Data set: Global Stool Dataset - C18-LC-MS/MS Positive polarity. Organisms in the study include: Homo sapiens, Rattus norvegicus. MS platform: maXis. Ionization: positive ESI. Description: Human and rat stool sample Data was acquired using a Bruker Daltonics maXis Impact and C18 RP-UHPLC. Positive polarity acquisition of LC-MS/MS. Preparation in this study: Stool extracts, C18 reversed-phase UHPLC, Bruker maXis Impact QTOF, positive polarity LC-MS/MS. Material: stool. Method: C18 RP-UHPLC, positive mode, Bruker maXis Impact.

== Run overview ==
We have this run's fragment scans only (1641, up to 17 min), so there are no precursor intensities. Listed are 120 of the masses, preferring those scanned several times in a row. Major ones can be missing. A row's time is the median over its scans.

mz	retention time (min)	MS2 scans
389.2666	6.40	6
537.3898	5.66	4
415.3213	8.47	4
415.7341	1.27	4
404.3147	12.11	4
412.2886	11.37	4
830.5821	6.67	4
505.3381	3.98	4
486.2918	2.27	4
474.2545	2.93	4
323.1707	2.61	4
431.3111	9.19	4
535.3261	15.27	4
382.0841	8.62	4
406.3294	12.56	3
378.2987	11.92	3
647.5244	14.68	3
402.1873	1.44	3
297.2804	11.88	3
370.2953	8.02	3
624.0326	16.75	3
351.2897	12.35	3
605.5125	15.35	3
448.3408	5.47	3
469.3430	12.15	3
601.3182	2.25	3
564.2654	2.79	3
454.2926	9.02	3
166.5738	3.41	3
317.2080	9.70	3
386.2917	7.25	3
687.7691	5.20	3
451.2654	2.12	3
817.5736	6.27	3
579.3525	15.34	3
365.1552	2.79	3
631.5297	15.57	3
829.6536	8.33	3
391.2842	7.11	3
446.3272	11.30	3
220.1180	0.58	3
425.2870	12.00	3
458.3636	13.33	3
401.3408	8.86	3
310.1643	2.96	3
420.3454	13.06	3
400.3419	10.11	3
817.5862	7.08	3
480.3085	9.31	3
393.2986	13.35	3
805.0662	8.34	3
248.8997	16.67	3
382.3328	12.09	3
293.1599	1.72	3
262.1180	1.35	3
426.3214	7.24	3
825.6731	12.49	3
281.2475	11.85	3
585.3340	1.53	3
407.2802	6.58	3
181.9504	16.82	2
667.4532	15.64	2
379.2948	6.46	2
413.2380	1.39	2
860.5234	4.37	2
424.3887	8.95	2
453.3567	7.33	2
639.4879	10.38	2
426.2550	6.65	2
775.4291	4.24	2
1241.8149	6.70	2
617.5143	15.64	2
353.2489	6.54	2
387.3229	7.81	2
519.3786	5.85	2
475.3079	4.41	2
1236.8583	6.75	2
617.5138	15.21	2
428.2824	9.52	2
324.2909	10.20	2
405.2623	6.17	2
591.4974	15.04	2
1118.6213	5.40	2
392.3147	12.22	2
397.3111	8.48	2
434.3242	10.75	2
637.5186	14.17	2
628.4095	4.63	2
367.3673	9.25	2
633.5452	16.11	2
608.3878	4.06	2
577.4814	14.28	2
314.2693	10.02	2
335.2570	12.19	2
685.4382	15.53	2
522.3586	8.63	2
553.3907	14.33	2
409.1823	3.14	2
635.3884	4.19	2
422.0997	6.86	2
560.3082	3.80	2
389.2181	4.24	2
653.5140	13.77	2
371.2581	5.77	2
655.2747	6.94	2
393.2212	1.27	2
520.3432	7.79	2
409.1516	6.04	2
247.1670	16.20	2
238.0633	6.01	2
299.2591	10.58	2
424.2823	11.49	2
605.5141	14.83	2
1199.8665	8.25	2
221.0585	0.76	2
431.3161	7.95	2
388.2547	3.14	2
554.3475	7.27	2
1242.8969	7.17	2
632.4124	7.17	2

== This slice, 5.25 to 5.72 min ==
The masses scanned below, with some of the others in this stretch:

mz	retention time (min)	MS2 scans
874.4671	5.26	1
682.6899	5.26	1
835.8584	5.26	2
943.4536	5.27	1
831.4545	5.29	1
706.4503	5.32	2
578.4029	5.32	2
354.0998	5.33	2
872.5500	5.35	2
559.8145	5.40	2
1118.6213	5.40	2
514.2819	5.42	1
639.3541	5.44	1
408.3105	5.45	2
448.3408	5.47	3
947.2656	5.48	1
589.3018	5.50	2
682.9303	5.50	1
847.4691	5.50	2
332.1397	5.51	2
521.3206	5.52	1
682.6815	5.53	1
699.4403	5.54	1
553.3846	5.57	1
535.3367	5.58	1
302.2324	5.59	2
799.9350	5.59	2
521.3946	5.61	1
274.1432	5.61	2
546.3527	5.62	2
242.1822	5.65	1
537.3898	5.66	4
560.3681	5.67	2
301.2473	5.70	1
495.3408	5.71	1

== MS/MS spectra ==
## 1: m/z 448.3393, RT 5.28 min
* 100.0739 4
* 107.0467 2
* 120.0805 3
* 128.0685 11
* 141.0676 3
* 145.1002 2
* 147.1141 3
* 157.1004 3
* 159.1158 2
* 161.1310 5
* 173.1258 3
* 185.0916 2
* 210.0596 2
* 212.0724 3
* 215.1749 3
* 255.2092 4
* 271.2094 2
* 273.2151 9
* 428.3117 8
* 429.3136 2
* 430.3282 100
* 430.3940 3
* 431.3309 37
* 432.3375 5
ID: The ion is C27H46NO4+. Class: Steroids and steroid derivatives. A better scan would help confirm this.
Peak assignments: 161.1310 C12H17+; 430.3282 C27H44NO3+ (H2O lost)

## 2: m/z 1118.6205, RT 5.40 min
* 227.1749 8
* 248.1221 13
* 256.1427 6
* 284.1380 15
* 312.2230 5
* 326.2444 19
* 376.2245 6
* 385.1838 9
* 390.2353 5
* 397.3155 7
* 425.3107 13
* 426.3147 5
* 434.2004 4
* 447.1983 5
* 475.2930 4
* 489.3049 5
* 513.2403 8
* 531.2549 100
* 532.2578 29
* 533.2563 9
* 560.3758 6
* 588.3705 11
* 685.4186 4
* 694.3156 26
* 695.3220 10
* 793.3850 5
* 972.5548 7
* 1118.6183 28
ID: Tentative composition C56H84N11O13+. Much of the strong signal is not assigned to this ion.

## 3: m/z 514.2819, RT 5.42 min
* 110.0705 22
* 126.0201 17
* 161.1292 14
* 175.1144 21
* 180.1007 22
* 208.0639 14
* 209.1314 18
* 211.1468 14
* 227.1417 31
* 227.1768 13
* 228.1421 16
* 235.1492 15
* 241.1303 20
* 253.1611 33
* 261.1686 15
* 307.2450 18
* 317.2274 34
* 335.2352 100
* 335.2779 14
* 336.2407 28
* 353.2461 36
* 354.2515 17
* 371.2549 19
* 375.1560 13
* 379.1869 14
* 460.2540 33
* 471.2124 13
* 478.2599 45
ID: C26H44NO7S+; most likely C26H43NO7S as [M+H]+. No structure assigned. Class: Steroids and steroid derivatives.
Peak assignments: 175.1144 C9H19OS+; 180.1007 C10H14NO2+; 208.0639 C7H14NO4S+; 209.1314 C16H17+; 211.1468 C16H19+; 227.1417 C16H19O+; 228.1421 C12H22NOS+; 253.1611 C15H25OS+; 335.2352 C24H31O+; 353.2461 C24H33O2+; 371.2549 C24H35O3+; 460.2540 C26H38NO4S+ (3 H2O lost); 478.2599 C26H40NO5S+ (2 H2O lost)
Possible structures for C26H43NO7S [M+H]+ (probability): 7-oxo-taurodeoxycholate, CC(CCC(=O)NCCS(=O)(=O)O)C1CCC2C3C(=O)CC4CC(O)CCC4(C)C3CC(O)C12C 28%; CC(CCC(=O)NCCS(=O)(=O)O)C1CCC2C3C(=O)C(O)C4CC(O)CCC4(C)C3CCC12C (in silico) 5%; something else 67%

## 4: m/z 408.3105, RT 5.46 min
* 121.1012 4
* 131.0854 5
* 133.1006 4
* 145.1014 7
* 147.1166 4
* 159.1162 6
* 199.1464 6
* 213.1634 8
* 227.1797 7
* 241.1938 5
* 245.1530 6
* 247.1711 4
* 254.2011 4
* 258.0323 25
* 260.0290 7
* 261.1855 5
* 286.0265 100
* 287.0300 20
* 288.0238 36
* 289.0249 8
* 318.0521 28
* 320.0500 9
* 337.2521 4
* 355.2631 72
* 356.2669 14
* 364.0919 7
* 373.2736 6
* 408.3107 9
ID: Tentative composition C24H42NO4+. Much of the strong signal is not assigned to this ion.

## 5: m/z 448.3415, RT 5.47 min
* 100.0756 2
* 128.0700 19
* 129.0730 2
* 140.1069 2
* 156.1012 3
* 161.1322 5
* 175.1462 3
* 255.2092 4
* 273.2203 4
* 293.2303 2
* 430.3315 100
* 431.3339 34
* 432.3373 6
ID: The ion is C27H46NO4+. Class: Steroids and steroid derivatives.
Peak assignments: 128.0700 C6H10NO2+; 161.1322 C12H17+; 273.2203 C19H29O+; 430.3315 C27H44NO3+ (H2O lost)

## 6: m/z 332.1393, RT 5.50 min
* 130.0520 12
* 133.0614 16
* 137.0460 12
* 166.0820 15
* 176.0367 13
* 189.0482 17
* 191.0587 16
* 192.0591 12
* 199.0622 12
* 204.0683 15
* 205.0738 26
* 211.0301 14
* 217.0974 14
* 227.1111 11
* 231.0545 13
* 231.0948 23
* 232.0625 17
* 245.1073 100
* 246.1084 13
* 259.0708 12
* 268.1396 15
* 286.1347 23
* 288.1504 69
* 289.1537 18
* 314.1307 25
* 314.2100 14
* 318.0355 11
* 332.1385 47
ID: C17H19FN3O3+; most likely C17H18FN3O3 as [M+H]+. No structure assigned. Class: Quinolines and derivatives.
Peak assignments: 133.0614 C4H9N2O3+; 231.0545 C12H8FN2O2+; 286.1347 C16H17FN3O+ (CH2O2 lost); 288.1504 C16H19FN3O+ (CO2 lost); 314.1307 C17H17FN3O2+ (H2O lost); 332.1385 C17H19FN3O3+ precursor

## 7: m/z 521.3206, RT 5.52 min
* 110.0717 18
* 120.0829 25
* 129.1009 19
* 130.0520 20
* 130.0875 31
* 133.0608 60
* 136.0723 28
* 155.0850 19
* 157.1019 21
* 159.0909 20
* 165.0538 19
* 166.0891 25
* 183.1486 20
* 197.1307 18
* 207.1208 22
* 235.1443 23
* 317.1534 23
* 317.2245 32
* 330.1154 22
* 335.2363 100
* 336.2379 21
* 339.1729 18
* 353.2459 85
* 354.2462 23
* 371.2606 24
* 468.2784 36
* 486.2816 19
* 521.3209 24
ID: Losses from the precursor: H2O + NH3 to 486.2816. Fragments with one fitting formula: 157.1019 C12H13+, 130.0875 C6H12NO2+.

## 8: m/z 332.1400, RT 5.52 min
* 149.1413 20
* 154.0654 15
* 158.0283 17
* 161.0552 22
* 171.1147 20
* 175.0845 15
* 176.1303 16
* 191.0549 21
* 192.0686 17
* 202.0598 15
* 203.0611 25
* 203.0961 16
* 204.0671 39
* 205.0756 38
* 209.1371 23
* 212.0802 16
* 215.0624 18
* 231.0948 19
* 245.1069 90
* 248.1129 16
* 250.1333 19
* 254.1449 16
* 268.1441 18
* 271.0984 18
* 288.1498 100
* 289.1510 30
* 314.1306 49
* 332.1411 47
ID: C17H19FN3O3+; most likely C17H18FN3O3 as [M+H]+. No structure assigned. Class: Quinolines and derivatives.
Peak assignments: 202.0598 C10H8N3O2+; 203.0961 C12H12FN2+; 212.0802 C12H10N3O+; 215.0624 C12H8FN2O+; 288.1498 C16H19FN3O+ (CO2 lost); 314.1306 C17H17FN3O2+ (H2O lost); 332.1411 C17H19FN3O3+ precursor

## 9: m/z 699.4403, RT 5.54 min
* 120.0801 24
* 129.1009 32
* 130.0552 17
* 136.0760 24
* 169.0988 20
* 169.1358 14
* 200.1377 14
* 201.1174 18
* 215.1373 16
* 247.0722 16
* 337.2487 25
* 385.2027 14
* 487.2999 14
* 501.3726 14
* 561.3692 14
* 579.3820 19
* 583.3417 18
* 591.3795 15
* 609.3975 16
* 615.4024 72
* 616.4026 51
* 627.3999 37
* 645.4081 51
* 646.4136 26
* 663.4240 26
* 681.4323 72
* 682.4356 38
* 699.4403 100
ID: Losses from the precursor: H2O to 681.4323, 3 H2O to 645.4081.

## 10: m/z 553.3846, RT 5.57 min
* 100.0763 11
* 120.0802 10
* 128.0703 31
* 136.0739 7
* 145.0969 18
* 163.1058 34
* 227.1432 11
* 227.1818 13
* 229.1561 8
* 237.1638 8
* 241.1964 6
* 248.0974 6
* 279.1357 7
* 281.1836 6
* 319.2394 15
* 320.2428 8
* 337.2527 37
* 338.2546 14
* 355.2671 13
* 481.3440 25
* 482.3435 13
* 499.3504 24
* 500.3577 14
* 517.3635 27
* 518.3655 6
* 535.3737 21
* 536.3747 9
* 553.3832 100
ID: Tentative composition C30H53N2O7+.
Peak assignments: 100.0763 C5H10NO+; 120.0802 C8H10N+; 128.0703 C6H10NO2+; 145.0969 C6H13N2O2+; 227.1432 C16H19O+; 229.1561 C11H21N2O3+; 237.1638 C18H21+; 241.1964 C18H25+; 281.1836 C15H25N2O3+; 319.2394 C19H31N2O2+; 320.2428 C16H34NO5+; 481.3440 C30H45N2O3+; 482.3435 C27H48NO6+ (C3H5NO lost); 499.3504 C30H47N2O4+ (3 H2O lost); 500.3577 C27H50NO7+ (C3H3N lost); 517.3635 C30H49N2O5+ (2 H2O lost); 535.3737 C30H51N2O6+ (H2O lost); 553.3832 C30H53N2O7+ precursor

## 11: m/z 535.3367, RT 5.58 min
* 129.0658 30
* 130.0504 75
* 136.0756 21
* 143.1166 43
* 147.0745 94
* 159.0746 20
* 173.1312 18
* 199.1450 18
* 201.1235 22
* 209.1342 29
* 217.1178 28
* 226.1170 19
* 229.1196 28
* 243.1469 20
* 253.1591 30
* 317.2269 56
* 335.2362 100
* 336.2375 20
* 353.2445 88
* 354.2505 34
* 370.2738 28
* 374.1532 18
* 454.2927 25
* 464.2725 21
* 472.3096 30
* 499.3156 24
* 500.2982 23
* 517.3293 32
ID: C29H47N2O7+; most likely C29H46N2O7 as [M+H]+. No structure assigned. Class: Steroids and steroid derivatives.
Peak assignments: 129.0658 C5H9N2O2+; 130.0504 C5H8NO3+; 136.0756 C8H10NO+; 143.1166 C7H15N2O+; 173.1312 C13H17+; 199.1450 C10H19N2O2+; 201.1235 C9H17N2O3+; 217.1178 C9H17N2O4+; 229.1196 C10H17N2O4+; 253.1591 C18H21O+; 370.2738 C24H36NO2+; 454.2927 C28H40NO4+; 499.3156 C29H43N2O5+ (2 H2O lost); 500.2982 C29H42NO6+ (H2O + NH3 lost); 517.3293 C29H45N2O6+ (H2O lost)

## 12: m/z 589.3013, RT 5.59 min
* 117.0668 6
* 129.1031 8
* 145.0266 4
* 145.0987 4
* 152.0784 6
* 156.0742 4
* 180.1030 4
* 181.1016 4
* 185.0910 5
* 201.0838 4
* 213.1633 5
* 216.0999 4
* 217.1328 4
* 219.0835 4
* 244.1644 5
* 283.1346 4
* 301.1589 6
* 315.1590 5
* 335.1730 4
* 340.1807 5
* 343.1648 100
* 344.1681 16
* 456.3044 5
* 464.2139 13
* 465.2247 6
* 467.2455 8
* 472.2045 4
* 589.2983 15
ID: C33H41N4O6+; most likely C33H40N4O6 as [M+H]+. No structure assigned. Class: Tetrapyrroles and derivatives.
Peak assignments: 117.0668 C4H9N2O2+; 129.1031 C6H13N2O+; 180.1030 C10H14NO2+; 181.1016 C14H13+; 185.0910 C8H13N2O3+; 213.1633 C16H21+; 217.1328 C13H17N2O+; 244.1644 C11H22N3O3+; 301.1589 C22H21O+; 340.1807 C23H22N3+; 343.1648 C19H23N2O4+; 456.3044 C30H38N3O+; 464.2139 C26H30N3O5+; 465.2247 C28H33O6+; 472.2045 C31H26N3O2+; 589.2983 C33H41N4O6+ precursor
Possible structures for C33H40N4O6 [M+H]+ (probability): C=CC1=C(C)C(CC2=NC(=Cc3[nH]c(CC4NC(=O)C(C)=C4CC)c(C)c3CCC(=O)O)C(CCC(=O)O)=C2C)NC1=O 40%; CCC1=C(C)C(=Cc2[nH]c(Cc3[nH]c(C=C4NC(=O)C(C)=C4CC)c(C)c3CCC(=O)O)c(CCC(=O)O)c2C)NC1=O 12%; C=CC1=C(C)C(=O)NC1CC1=NC(=Cc2[nH]c(CC3NC(=O)C(CC)=C3C)c(C)c2CCC(=O)O)C(CCC(=O)O)=C1C 6%; something else 42%

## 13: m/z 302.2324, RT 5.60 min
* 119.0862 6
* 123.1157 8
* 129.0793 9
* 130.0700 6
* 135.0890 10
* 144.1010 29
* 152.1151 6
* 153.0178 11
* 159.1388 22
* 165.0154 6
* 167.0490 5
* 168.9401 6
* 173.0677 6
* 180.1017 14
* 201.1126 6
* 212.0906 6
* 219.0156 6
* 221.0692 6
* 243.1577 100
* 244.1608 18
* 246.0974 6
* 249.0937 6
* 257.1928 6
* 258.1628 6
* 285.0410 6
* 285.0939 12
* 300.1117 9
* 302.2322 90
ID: A weak lead: CAR 9:0, C16H31NO4, [M+H]+.
Peak assignments: 119.0862 C9H11+; 123.1157 C9H15+; 144.1010 C7H14NO2+; 159.1388 C9H19O2+; 201.1126 C10H17O4+; 243.1577 C13H23O4+ (C3H9N lost); 302.2322 C16H32NO4+ precursor

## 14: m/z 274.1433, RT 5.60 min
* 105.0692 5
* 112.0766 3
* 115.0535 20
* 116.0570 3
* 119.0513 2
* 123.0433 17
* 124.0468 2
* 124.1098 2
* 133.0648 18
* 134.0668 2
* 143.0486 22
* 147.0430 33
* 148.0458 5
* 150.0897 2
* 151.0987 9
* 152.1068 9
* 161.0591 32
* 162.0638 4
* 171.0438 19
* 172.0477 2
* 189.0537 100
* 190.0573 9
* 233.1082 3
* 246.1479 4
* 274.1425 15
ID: The ion is C16H20NO3+.
Peak assignments: 105.0692 C8H9+; 115.0535 C9H7+; 123.0433 C7H7O2+; 133.0648 C9H9O+; 143.0486 C10H7O+; 147.0430 C9H7O2+; 152.1068 C9H14NO+; 161.0591 C10H9O2+; 171.0438 C11H7O2+; 189.0537 C11H9O3+ (C5H11N lost); 246.1479 C15H20NO2+ (CO lost); 274.1425 C16H20NO3+ precursor

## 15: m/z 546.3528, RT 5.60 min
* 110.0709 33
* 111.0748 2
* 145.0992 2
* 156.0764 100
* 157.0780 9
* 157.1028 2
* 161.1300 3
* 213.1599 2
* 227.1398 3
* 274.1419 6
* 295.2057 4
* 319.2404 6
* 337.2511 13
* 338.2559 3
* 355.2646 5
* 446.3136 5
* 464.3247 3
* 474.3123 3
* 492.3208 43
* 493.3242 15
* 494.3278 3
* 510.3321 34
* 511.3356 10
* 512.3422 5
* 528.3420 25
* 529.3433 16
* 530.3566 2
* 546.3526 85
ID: Putatively His-CA (C30H47N3O6, [M+H]+): CC(CCC(=O)NC(Cc1c[nH]cn1)C(=O)O)C1CCC2C3C(O)CC4CC(O)CCC4(C)C3CC(O)C12C No standard was run, so an isomer is possible.
Peak assignments: 110.0709 C5H8N3+ histidine immonium; 156.0764 C6H10N3O2+ (piece *NC(Cc1c[nH]cn1)C(=O)O); 227.1398 C11H19N2O3+; 295.2057 C21H27O+; 355.2646 C24H35O2+; 446.3136 C29H40N3O+; 464.3247 C29H42N3O2+; 474.3123 C30H40N3O2+; 492.3208 C30H42N3O3+ (3 H2O lost); 510.3321 C30H44N3O4+ (2 H2O lost); 528.3420 C30H46N3O5+ (H2O lost); 546.3526 C30H48N3O6+ precursor

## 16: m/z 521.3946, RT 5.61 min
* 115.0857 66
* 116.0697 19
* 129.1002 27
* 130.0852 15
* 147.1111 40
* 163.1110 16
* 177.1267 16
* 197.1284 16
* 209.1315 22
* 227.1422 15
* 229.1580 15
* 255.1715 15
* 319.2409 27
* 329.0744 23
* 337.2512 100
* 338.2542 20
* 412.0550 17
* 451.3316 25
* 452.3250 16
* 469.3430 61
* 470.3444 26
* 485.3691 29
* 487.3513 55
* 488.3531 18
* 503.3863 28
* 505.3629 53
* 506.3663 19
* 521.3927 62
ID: Likely Lys-CDCA, CC(CCC(=O)NC(CCCCN)C(=O)O)C1CCC2C3C(O)CC4CC(O)CCC4(C)C3CCC12C or a close isomer (C30H52N2O5, [M+H]+). Class: Steroids and steroid derivatives.
Peak assignments: 115.0857 C5H11N2O+; 116.0697 C5H10NO2+; 130.0852 C6H12NO2+; 163.1110 C11H15O+; 177.1267 C12H17O+; 197.1284 C10H17N2O2+; 209.1315 C16H17+; 227.1422 C16H19O+; 229.1580 C16H21O+; 255.1715 C13H23N2O3+; 337.2512 C19H33N2O3+; 451.3316 C29H43N2O2+; 469.3430 C29H45N2O3+; 485.3691 C30H49N2O3+ (2 H2O lost); 487.3513 C29H47N2O4+; 503.3863 C30H51N2O4+ (H2O lost); 505.3629 C29H49N2O5+ (CH4 lost); 521.3927 C30H53N2O5+ precursor
Possible structures for C30H52N2O5 [M+H]+ (probability): Lys-CDCA, CC(CCC(=O)NC(CCCCN)C(=O)O)C1CCC2C3C(O)CC4CC(O)CCC4(C)C3CCC12C 9%; Lys-HDCA, CC(CCC(=O)NC(CCCCN)C(=O)O)C1CCC2C3CC(O)C4CC(O)CCC4(C)C3CCC12C (in silico) 6%; something else 85%

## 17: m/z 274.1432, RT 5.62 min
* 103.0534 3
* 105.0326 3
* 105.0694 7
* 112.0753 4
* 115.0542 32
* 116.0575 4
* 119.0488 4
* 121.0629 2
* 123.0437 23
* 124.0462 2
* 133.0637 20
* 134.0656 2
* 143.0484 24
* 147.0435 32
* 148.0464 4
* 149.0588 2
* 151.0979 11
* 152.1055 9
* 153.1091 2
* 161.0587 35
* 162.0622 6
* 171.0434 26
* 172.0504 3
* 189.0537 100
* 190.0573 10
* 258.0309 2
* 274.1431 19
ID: Tentatively O=C(C=CC=Cc1ccc(O)c(O)c1)N1CCCCC1 (C16H19NO3, [M+H]+).
Peak assignments: 105.0694 C8H9+; 112.0753 C6H10NO+; 115.0542 C9H7+; 119.0488 C8H7O+; 123.0437 C7H7O2+; 133.0637 C9H9O+; 143.0484 C10H7O+; 147.0435 C9H7O2+; 152.1055 C9H14NO+; 161.0587 C10H9O2+; 171.0434 C11H7O2+; 189.0537 C11H9O3+ (C5H11N lost); 274.1431 C16H20NO3+ precursor
Possible structures for C16H19NO3 [M+H]+ (probability): O=C(C=CC=Cc1ccc(O)c(O)c1)N1CCCCC1 65%; O=C(C=CC=Cc1cccc(O)c1O)N1CCCCC1 (in silico) 3%; something else 32%

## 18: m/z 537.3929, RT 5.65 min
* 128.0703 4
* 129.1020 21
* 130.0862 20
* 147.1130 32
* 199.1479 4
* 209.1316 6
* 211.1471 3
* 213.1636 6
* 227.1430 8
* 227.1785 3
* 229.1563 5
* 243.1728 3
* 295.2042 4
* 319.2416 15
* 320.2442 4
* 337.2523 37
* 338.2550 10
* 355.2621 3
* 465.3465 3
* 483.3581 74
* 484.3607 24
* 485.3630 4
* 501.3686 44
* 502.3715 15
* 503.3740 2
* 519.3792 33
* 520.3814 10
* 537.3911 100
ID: Putatively Lys-CA (C30H52N2O6, [M+H]+): C1(O)CC2CC(O)CCC2(C)C2CC(O)C3(C)C(C(C)CCC(=O)NC(CCCCN)C(=O)O)CCC3C12.
Peak assignments: 128.0703 C6H10NO2+; 129.1020 C6H13N2O+; 130.0862 C6H12NO2+ (piece *C(CCCCN)C(=O)O); 147.1130 C6H15N2O2+ (piece *NC(CCCCN)C(=O)O); 199.1479 C15H19+; 209.1316 C16H17+; 211.1471 C16H19+; 213.1636 C16H21+; 227.1430 C16H19O+; 227.1785 C17H23+; 243.1728 C17H23O+; 295.2042 C21H27O+; 465.3465 C30H45N2O2+; 483.3581 C30H47N2O3+ (3 H2O lost); 501.3686 C30H49N2O4+ (2 H2O lost); 519.3792 C30H51N2O5+ (H2O lost); 537.3911 C30H53N2O6+ precursor

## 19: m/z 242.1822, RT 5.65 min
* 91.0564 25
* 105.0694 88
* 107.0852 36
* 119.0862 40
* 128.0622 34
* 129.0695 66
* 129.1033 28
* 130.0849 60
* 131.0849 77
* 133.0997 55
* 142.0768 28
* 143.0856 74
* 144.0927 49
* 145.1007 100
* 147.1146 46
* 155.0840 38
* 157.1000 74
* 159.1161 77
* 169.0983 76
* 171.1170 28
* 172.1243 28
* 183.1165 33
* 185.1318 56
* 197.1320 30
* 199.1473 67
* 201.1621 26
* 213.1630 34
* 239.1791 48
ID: Unknown.

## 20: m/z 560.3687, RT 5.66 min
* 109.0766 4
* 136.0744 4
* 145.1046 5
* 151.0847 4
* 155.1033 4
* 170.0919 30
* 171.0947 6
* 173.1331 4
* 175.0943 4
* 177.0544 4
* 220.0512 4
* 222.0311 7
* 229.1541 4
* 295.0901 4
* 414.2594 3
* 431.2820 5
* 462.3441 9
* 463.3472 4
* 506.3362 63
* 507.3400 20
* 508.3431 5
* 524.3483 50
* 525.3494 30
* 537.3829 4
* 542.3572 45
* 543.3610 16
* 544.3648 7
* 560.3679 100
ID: C31H50N3O6+; most likely C31H49N3O6 as [M+H]+. No structure assigned. Class: Steroids and steroid derivatives.
Peak assignments: 109.0766 C6H9N2+; 136.0744 C8H10NO+; 170.0919 C7H12N3O2+; 173.1331 C13H17+; 177.0544 C10H9O3+; 229.1541 C11H21N2O3+; 295.0901 C13H15N2O6+; 414.2594 C20H36N3O6+; 506.3362 C31H44N3O3+ (3 H2O lost); 524.3483 C31H46N3O4+ (2 H2O lost); 542.3572 C31H48N3O5+ (H2O lost); 560.3679 C31H50N3O6+ precursor
Possible structures for C31H49N3O6 [M+H]+ (probability): CC(CCC(=O)NC(Cc1cncn1C)C(=O)O)C1CCC2C3C(O)CC4CC(O)CCC4(C)C3CC(O)C12C (in silico) 22%; something else 78%

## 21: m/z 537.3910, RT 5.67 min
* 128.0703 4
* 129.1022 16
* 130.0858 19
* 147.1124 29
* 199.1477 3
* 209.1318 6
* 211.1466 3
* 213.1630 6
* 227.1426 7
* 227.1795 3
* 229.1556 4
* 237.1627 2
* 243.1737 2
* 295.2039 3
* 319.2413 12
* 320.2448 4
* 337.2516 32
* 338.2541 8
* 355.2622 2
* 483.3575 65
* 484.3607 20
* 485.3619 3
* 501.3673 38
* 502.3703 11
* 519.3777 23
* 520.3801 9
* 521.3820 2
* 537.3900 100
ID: C30H53N2O6+; most likely C30H52N2O6 as [M+H]+. No structure assigned. Class: Steroids and steroid derivatives.
Peak assignments: 128.0703 C6H10NO2+; 129.1022 C6H13N2O+; 130.0858 C6H12NO2+; 147.1124 C6H15N2O2+; 199.1477 C15H19+; 209.1318 C16H17+; 211.1466 C16H19+; 213.1630 C16H21+; 227.1426 C16H19O+; 229.1556 C11H21N2O3+; 483.3575 C30H47N2O3+ (3 H2O lost); 501.3673 C30H49N2O4+ (2 H2O lost); 519.3777 C30H51N2O5+ (H2O lost); 537.3900 C30H53N2O6+ precursor

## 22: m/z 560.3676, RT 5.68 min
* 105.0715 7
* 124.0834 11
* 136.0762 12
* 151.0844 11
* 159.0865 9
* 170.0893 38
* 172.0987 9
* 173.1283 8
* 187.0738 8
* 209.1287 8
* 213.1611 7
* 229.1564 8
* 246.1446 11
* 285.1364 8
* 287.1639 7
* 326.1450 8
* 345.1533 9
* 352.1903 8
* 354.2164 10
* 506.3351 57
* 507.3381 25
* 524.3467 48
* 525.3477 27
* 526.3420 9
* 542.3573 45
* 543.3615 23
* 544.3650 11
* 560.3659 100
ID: Tentative composition C31H50N3O6+.
Peak assignments: 136.0762 C8H10NO+; 173.1283 C8H17N2O2+; 209.1287 C11H17N2O2+; 213.1611 C11H21N2O2+; 246.1446 C10H20N3O4+; 285.1364 C20H17N2+; 287.1639 C18H23O3+; 354.2164 C21H28N3O2+; 506.3351 C31H44N3O3+ (3 H2O lost); 524.3467 C31H46N3O4+ (2 H2O lost); 542.3573 C31H48N3O5+ (H2O lost); 560.3659 C31H50N3O6+ precursor

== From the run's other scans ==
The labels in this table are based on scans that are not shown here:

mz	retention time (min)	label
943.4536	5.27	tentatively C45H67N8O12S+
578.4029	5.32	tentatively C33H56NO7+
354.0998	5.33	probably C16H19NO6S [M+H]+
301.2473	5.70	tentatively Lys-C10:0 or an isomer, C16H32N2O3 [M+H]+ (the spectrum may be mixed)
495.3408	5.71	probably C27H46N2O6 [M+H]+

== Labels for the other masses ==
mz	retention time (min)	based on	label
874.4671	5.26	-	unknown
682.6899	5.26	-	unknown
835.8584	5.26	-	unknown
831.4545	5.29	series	likely a PEG-type polymer or detergent, in a series 44.026 Da apart in neutral mass
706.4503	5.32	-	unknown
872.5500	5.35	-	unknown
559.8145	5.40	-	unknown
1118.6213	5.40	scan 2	tentatively C56H84N11O13+ (the spectrum may be mixed)
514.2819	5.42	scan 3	probably C26H43NO7S [M+H]+
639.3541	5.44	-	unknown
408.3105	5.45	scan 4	tentatively C24H42NO4+ (the spectrum may be mixed)
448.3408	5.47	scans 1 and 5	probably C27H46NO4+
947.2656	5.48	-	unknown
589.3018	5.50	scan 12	probably C33H40N4O6 [M+H]+
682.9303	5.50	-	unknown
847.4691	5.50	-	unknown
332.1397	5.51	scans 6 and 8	probably C17H18FN3O3 [M+H]+
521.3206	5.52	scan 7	unknown
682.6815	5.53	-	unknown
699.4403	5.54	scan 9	unknown
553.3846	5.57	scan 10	tentatively C30H53N2O7+
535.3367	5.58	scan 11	probably C29H46N2O7 [M+H]+
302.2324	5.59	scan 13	tentatively CAR 9:0, C16H31NO4 [M+H]+
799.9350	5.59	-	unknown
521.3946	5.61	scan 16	likely Lys-CDCA or an isomer, C30H52N2O5 [M+H]+
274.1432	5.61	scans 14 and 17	tentatively O=C(C=CC=Cc1ccc(O)c(O)c1)N1CCCCC1, C16H19NO3 [M+H]+
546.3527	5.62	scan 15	putatively His-CA, C30H47N3O6 [M+H]+
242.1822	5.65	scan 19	unknown
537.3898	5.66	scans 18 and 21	putatively Lys-CA, C30H52N2O6 [M+H]+
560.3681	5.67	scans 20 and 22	probably C31H49N3O6 [M+H]+